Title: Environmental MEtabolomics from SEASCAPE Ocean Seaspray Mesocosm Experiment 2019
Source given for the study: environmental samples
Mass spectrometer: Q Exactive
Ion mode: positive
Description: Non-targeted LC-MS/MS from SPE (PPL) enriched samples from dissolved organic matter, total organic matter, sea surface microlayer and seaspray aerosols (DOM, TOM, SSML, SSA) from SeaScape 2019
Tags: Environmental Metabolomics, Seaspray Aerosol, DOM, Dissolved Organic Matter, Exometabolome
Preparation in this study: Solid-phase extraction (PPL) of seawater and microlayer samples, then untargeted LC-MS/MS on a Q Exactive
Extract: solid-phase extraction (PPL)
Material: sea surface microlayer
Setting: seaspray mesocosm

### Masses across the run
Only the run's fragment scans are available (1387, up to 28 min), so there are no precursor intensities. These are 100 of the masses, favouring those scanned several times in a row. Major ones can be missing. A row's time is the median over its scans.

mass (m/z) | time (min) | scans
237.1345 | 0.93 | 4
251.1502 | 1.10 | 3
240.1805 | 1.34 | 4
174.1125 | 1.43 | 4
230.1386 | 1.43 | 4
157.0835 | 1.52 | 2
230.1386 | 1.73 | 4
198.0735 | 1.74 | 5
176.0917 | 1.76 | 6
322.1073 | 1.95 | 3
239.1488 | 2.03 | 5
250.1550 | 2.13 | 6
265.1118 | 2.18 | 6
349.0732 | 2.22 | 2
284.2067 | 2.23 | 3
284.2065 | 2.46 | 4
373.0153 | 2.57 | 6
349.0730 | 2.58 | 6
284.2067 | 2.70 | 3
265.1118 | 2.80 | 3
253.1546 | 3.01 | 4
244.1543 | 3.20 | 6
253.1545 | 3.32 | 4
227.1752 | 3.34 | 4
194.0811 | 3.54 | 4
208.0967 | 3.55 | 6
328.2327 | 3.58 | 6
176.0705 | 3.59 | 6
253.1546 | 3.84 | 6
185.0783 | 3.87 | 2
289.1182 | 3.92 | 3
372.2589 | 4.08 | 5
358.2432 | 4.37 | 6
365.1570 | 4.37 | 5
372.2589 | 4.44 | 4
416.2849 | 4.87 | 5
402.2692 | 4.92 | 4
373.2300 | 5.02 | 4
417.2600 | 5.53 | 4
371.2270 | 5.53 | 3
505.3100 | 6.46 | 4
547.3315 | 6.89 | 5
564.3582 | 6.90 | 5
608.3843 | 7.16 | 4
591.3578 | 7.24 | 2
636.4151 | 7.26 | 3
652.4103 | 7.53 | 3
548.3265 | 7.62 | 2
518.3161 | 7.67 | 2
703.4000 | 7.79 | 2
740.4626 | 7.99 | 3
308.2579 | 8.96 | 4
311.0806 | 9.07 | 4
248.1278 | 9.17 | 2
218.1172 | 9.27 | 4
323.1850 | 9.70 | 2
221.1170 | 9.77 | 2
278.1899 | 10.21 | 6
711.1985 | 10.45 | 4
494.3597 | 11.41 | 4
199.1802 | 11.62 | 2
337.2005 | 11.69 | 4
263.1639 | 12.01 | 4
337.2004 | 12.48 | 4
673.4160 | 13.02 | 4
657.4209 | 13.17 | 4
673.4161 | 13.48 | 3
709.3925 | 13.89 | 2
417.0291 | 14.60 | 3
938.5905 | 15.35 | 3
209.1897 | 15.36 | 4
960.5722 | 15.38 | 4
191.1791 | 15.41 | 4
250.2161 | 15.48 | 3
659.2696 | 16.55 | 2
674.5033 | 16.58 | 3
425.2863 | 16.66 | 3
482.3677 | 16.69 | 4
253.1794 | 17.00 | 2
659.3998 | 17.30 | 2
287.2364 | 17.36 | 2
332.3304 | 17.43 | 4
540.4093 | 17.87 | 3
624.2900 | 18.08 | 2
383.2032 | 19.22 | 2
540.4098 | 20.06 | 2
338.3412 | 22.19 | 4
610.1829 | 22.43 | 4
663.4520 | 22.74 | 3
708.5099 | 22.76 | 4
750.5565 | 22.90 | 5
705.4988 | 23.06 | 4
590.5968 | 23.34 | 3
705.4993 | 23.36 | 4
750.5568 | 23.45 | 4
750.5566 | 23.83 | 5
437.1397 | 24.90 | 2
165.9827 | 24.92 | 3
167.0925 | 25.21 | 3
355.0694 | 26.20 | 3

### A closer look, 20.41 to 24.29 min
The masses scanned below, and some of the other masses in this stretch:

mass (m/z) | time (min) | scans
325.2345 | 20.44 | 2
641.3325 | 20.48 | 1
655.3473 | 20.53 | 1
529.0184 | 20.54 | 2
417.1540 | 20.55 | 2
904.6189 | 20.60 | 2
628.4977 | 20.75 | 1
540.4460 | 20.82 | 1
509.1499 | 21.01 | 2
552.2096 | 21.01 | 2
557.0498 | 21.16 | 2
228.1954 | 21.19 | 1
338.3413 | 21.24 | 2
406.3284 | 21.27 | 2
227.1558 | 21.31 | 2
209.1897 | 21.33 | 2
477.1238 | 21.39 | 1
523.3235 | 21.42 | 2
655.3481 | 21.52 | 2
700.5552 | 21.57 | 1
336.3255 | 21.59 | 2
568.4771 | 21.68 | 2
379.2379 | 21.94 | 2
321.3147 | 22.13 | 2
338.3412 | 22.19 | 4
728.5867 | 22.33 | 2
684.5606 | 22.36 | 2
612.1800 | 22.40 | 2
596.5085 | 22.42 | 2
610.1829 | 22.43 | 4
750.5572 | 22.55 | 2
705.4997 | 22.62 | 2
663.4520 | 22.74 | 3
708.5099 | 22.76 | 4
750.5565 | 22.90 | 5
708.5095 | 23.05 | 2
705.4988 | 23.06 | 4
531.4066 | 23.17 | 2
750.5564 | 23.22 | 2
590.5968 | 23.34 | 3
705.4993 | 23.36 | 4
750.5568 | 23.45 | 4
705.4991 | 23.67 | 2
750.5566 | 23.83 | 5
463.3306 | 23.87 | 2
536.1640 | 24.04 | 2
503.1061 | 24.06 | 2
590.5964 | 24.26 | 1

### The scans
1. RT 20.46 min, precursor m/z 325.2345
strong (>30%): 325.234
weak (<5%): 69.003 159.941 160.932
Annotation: Ion formula probably C17H34NaO4+. This scan alone may not settle the call.

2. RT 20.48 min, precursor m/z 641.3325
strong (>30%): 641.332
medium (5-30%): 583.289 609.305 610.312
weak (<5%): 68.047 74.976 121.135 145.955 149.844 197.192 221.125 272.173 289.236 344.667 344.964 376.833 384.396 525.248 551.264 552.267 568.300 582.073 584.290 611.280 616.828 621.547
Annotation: Likely formula C37H44N4O6 ([M+H]+, ion C37H45N4O6+).
Candidates for C37H44N4O6 [M+H]+, with the chance of each: CCc1c(C)c2cc3[nH]c(cc4nc(c(CC(=O)OC)c5nc(cc1[nH]2)C(C)=C5C(=O)OC)C(CCC(=O)OC)C4C)c(C)c3CC, p=0.38; C=Cc1c2[nH]c(c1C)C=C1NC(=C(CC(=O)OC)c3[nH]c(c(C)c3C(=O)OC)C=c3[nH]c(c(C)c3CC)=C2)C(CCC(=O)OC)C1C, p=0.11; C=Cc1c(C)c2cc3nc(c(CC(=O)OC)c4[nH]c(cc5nc(cc1[nH]2)C(C)C5CC)c(C)c4C(=O)OC)C(CCC(=O)OC)C3C, p=0.09; something else, p=0.42
Assigned peaks: 641.332 = C37H45N4O6+ (precursor); 610.312 = C36H42N4O5+•; 609.305 = C36H41N4O5+ (CH4O lost); 583.289 = C34H39N4O5+ (C3H6O lost); 551.264 = C33H35N4O4+ (C4H10O2 lost); 525.248 = C31H33N4O4+; 289.236 = C16H33O4+

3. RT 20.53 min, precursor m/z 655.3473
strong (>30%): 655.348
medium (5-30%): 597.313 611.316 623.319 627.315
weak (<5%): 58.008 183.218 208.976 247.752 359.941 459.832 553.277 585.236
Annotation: Mass differences fit C2H4 to 627.315, CH4O to 623.319. No formula scored well. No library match.

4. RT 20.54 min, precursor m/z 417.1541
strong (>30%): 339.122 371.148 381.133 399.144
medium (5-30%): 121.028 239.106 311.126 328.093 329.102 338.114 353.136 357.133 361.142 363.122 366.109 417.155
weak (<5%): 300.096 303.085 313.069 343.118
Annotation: Likely formula C22H24O8 ([M+H]+, ion C22H25O8+).
Assigned peaks: 417.155 = C22H25O8+ (precursor); 399.144 = C22H23O7+ (H2O lost); 381.133 = C22H21O6+ (2 H2O lost); 371.148 = C21H23O6+ (CH2O2 lost); 363.122 = C22H19O5+ (3 H2O lost); 357.133 = C20H21O6+ (C2H4O2 lost); 353.136 = C21H21O5+ (CH2O2 + H2O lost); 343.118 = C19H19O6+ (C3H6O2 lost); 339.122 = C20H19O5+ (C2H6O3 lost); 338.114 = C20H18O5+•; 329.102 = C18H17O6+ (C4H8O2 lost); 311.126 = C19H19O4+; 239.106 = C16H15O2+; 121.028 = C7H5O2+

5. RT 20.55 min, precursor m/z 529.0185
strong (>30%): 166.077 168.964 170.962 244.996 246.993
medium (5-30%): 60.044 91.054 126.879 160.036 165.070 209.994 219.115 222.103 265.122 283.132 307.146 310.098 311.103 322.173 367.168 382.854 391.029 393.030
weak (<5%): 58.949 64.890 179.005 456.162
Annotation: By mass alone: 91.054 C7H7+, 60.044 C2H6NO+. No formula scored well. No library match.

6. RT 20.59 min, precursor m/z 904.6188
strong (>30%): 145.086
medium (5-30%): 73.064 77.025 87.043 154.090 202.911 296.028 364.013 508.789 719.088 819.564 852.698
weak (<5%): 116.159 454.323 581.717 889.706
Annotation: By mass alone: 145.086 C7H13O3+, 87.043 C4H7O2+, 73.064 C4H9O+. No formula scored well. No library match.

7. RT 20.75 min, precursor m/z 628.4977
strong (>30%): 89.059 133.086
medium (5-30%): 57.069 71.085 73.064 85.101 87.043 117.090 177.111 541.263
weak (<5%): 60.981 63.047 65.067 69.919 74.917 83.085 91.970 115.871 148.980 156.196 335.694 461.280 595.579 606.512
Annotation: Likely formula C32H66O10 ([M+NH4]+, ion C32H70NO10+).
Candidates for C32H66O10 [M+NH4]+, with the chance of each: CCCCCCCCCCCCCCOCCOCCOCCOCCOCCOCCOCCOCCOCCO, p=0.50; something else, p=0.50
Assigned peaks: 177.111 = C8H17O4+; 133.086 = C6H13O3+; 89.059 = C4H9O2+; 87.043 = C4H7O2+; 85.101 = C6H13+; 83.085 = C6H11+; 73.064 = C4H9O+; 71.085 = C5H11+; 57.069 = C4H9+

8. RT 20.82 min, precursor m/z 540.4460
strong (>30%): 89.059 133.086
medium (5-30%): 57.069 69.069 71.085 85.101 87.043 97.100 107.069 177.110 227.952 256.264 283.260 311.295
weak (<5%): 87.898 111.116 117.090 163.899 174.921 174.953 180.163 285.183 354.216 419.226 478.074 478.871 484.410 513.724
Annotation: Ion formula C28H62NO8+; adduct and structure open.
Assigned peaks: 256.264 = C16H34NO+; 117.090 = C6H13O2+; 111.116 = C8H15+; 107.069 = C4H11O3+; 97.100 = C7H13+; 87.043 = C4H7O2+; 85.101 = C6H13+; 71.085 = C5H11+; 69.069 = C5H9+; 57.069 = C4H9+

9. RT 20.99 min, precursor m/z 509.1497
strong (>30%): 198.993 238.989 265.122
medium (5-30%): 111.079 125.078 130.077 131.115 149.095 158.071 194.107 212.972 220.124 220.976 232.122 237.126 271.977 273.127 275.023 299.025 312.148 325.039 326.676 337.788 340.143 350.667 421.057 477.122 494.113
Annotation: Likely calcium adduct ion: CaC15H32N3O12Na+.

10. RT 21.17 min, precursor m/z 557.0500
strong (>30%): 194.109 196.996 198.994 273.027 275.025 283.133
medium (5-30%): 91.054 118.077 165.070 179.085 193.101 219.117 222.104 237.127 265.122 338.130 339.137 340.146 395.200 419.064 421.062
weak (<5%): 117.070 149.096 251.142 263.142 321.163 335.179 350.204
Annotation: By mass alone: 165.070 C13H9+, 91.054 C7H7+. No formula scored well. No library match.

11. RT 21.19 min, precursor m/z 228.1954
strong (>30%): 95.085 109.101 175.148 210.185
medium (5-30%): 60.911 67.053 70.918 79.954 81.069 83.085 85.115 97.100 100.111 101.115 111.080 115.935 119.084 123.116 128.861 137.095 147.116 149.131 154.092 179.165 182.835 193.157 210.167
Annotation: [M+H]+ of C13H25NO2; best candidate, uncertain: 1-(heptan-2-ylamino)cyclopentane-1-carboxylic acid, CCCCCC(C)NC1(C(=O)O)CCCC1.
Candidates, with the chance of each: 1-(heptan-2-ylamino)cyclopentane-1-carboxylic acid, CCCCCC(C)NC1(C(=O)O)CCCC1 as [M+H]+, p=0.67; Hydroxymethylpentylcyclohexenecarboxaldehyde, CC(C)(O)CCCC1=CCC(C=O)CC1 as [M+NH4]+, p=0.11; something else, p=0.22
Assigned peaks: 210.185 = C13H24NO+ (H2O lost); 175.148 = C13H19+ (2 H2O + NH3 lost); 147.116 = C11H15+; 123.116 = C9H15+; 119.084 = C9H11+; 111.080 = C7H11O+; 109.101 = C8H13+; 100.111 = C6H14N+; 97.100 = C7H13+; 95.085 = C7H11+; 83.085 = C6H11+; 81.069 = C6H9+; 67.053 = C5H7+

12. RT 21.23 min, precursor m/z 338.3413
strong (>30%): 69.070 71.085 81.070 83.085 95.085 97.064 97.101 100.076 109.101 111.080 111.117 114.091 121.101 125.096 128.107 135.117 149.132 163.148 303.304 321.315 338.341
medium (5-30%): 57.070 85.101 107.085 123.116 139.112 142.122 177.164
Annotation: Likely formula C22H43NO ([M+H]+, ion C22H44NO+). Class: Fatty Acyls.
Assigned peaks: 338.341 = C22H44NO+ (precursor); 321.315 = C22H41O+ (NH3 lost); 303.304 = C22H39+ (H2O + NH3 lost); 177.164 = C13H21+; 163.148 = C12H19+; 149.132 = C11H17+; 142.122 = C8H16NO+; 139.112 = C9H15O+; 135.117 = C10H15+; 128.107 = C7H14NO+; 125.096 = C8H13O+; 123.116 = C9H15+; 121.101 = C9H13+; 114.091 = C6H12NO+; 111.117 = C8H15+; 111.080 = C7H11O+; 109.101 = C8H13+; 107.085 = C8H11+; 100.076 = C5H10NO+; 97.101 = C7H13+; 97.064 = C6H9O+; 95.085 = C7H11+; 85.101 = C6H13+; 83.085 = C6H11+; 81.070 = C6H9+; 71.085 = C5H11+; 69.070 = C5H9+; 57.070 = C4H9+

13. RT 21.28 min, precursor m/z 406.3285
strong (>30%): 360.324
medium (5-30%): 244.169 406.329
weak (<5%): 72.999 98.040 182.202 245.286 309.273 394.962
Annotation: Ion formula probably C23H45NNaO3+. This scan alone may not settle the call.
Candidates for C23H45NO3 [M+Na]+, with the chance of each: Serinolamide A, CCCCCCCCCCCCCC=CCCC(=O)N(C)C(CO)COC, p=0.17; something else, p=0.83
Assigned peaks: 406.329 = C23H45NNaO3+ (precursor); 360.324 = C22H43NNaO+ (CH2O2 lost)

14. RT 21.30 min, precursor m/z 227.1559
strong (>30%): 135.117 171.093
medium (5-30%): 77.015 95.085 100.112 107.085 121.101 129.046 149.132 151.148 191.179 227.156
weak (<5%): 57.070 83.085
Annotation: Ion formula probably C14H24Cl+.
Assigned peaks: 227.156 = C14H24Cl+ (precursor); 191.179 = C14H23+ (HCl lost); 171.093 = C10H16Cl+ (C4H8 lost); 151.148 = C11H19+ (C3H5Cl lost); 149.132 = C11H17+ (C3H7Cl lost); 135.117 = C10H15+ (C4H9Cl lost); 129.046 = C7H10Cl+ (C7H14 lost); 121.101 = C9H13+; 107.085 = C8H11+; 95.085 = C7H11+; 77.015 = C3H6Cl+

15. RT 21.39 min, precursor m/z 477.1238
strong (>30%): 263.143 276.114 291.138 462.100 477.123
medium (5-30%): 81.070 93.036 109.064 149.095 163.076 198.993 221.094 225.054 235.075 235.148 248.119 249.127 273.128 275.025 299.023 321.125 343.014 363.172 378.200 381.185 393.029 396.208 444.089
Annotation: By mass alone: 109.064 C7H9O+, 81.070 C6H9+. Candidate ion formulas, none certain: C23H26ClN2O5S+ 0.10; C25H23ClN4O2P+ 0.09. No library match.

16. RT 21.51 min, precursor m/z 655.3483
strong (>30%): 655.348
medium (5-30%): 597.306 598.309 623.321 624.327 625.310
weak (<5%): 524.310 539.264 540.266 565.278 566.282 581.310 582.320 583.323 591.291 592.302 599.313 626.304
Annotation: Likely formula C38H46N4O6 ([M+H]+, ion C38H47N4O6+).
Assigned peaks: 655.348 = C38H47N4O6+ (precursor); 623.321 = C37H43N4O5+ (CH4O lost); 597.306 = C35H41N4O5+ (C3H6O lost); 582.320 = C37H44NO5+ (CH3N3O lost); 565.278 = C34H37N4O4+ (C4H10O2 lost); 539.264 = C32H35N4O4+

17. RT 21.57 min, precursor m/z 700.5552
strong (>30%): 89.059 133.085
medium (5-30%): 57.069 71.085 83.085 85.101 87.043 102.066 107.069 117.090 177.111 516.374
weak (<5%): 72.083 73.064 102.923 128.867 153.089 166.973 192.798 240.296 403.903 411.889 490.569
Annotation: Likely formula C36H74O11 ([M+NH4]+, ion C36H78NO11+).
Candidates for C36H74O11 [M+NH4]+, with the chance of each: CCCCCCCCCCCCCCCCOCCOCCOCCOCCOCCOCCOCCOCCOCCOCCO, p=0.51; something else, p=0.49
Assigned peaks: 177.111 = C8H17O4+; 133.085 = C6H13O3+; 117.090 = C6H13O2+; 107.069 = C4H11O3+; 89.059 = C4H9O2+; 87.043 = C4H7O2+; 85.101 = C6H13+; 83.085 = C6H11+; 73.064 = C4H9O+; 71.085 = C5H11+; 57.069 = C4H9+

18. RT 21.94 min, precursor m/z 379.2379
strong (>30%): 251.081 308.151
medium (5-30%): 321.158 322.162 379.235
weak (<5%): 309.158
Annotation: Likely formula C24H30N2O2 ([M+H]+, ion C24H31N2O2+). Class: Anthracenes.
Candidates for C24H30N2O2 [M+H]+, with the chance of each: 1,4-bis(pentylamino)anthracene-9,10-dione, CCCCCNc1ccc(NCCCCC)c2c1C(=O)c1ccccc1C2=O, p=0.51; 1,4-bis(3-methylbutylamino)anthracene-9,10-dione, CC(C)CCNc1ccc(NCCC(C)C)c2c1C(=O)c1ccccc1C2=O, p=0.10; something else, p=0.39
Assigned peaks: 379.235 = C24H31N2O2+ (precursor); 321.158 = C20H21N2O2+ (C4H10 lost); 308.151 = C19H20N2O2+•; 251.081 = C15H11N2O2+

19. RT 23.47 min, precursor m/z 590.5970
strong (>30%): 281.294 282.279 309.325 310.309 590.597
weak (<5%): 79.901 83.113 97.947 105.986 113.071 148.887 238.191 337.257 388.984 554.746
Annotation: Candidate ion formulas, none certain: C38H76N3O+ 0.81. If right, neutral C38H75N3O, [M+H]+. Assuming C38H76N3O+: assigned product ions: 310.309 C20H40NO+, 309.325 C20H41N2+, 282.279 C18H36NO+, 281.294 C18H37N2+, 238.191 C13H24N3O+. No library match.

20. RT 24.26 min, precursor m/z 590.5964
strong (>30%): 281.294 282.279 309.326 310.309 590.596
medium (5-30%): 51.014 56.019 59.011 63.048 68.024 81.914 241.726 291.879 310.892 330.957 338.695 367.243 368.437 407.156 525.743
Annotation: By mass alone: 68.024 C2H2N3+. Candidate ion formulas, none certain: C38H76N3O+ 0.20. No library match.

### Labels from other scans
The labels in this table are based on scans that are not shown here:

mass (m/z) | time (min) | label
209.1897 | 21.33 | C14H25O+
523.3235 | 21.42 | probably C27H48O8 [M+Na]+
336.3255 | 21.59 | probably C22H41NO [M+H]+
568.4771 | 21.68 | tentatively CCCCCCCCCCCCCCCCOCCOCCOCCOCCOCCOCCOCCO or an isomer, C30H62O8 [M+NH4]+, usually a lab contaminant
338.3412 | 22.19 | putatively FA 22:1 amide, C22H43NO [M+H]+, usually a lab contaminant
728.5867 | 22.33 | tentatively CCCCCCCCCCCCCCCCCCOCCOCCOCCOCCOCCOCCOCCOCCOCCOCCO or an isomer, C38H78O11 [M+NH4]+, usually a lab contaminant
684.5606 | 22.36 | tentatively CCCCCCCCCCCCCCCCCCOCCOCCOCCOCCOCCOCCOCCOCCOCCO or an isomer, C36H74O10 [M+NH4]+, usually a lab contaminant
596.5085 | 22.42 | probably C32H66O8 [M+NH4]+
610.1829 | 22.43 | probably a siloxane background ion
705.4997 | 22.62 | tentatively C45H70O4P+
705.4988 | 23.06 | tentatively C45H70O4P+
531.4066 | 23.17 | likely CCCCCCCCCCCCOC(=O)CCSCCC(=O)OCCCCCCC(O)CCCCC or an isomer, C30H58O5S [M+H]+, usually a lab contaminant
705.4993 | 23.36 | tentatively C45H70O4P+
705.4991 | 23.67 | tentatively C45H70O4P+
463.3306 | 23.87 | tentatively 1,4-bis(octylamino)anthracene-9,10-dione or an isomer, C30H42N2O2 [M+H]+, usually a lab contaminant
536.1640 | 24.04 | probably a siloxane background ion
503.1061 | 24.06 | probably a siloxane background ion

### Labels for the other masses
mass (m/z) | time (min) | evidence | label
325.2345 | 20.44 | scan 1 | tentatively C17H34NaO4+
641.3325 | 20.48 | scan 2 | probably C37H44N4O6 [M+H]+
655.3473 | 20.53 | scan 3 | no label
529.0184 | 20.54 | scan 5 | no label
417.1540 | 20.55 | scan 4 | probably C22H24O8 [M+H]+
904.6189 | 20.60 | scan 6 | no label
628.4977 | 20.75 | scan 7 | probably C32H66O10 [M+NH4]+
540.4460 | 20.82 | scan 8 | C28H62NO8+
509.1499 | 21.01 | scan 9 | probably a calcium adduct ion
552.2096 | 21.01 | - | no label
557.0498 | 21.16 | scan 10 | no label
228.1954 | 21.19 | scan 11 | tentatively 1-(heptan-2-ylamino)cyclopentane-1-carboxylic acid, C13H25NO2 [M+H]+
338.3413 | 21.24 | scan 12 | probably C22H43NO [M+H]+
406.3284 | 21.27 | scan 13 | tentatively C23H45NNaO3+
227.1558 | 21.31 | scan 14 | tentatively C14H24Cl+
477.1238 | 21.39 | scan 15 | no label
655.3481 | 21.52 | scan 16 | probably C38H46N4O6 [M+H]+
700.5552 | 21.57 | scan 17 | probably C36H74O11 [M+NH4]+
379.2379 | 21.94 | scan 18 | probably C24H30N2O2 [M+H]+
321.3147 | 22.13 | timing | probably [M+H-NH3]+ of the molecule that gives 338.3412 (putatively FA 22:1 amide), usually a lab contaminant
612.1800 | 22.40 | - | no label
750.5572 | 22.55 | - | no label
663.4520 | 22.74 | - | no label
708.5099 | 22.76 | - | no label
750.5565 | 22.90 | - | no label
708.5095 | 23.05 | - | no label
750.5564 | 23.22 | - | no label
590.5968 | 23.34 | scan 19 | no label
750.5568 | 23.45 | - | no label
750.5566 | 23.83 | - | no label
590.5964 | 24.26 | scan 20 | no label

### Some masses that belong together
- At 22.19 min, 2 masses probably come from one molecule, putatively FA 22:1 amide (C22H43NO), usually a lab contaminant: 338.3412 [M+H]+ and 321.3147 [M+H-NH3]+.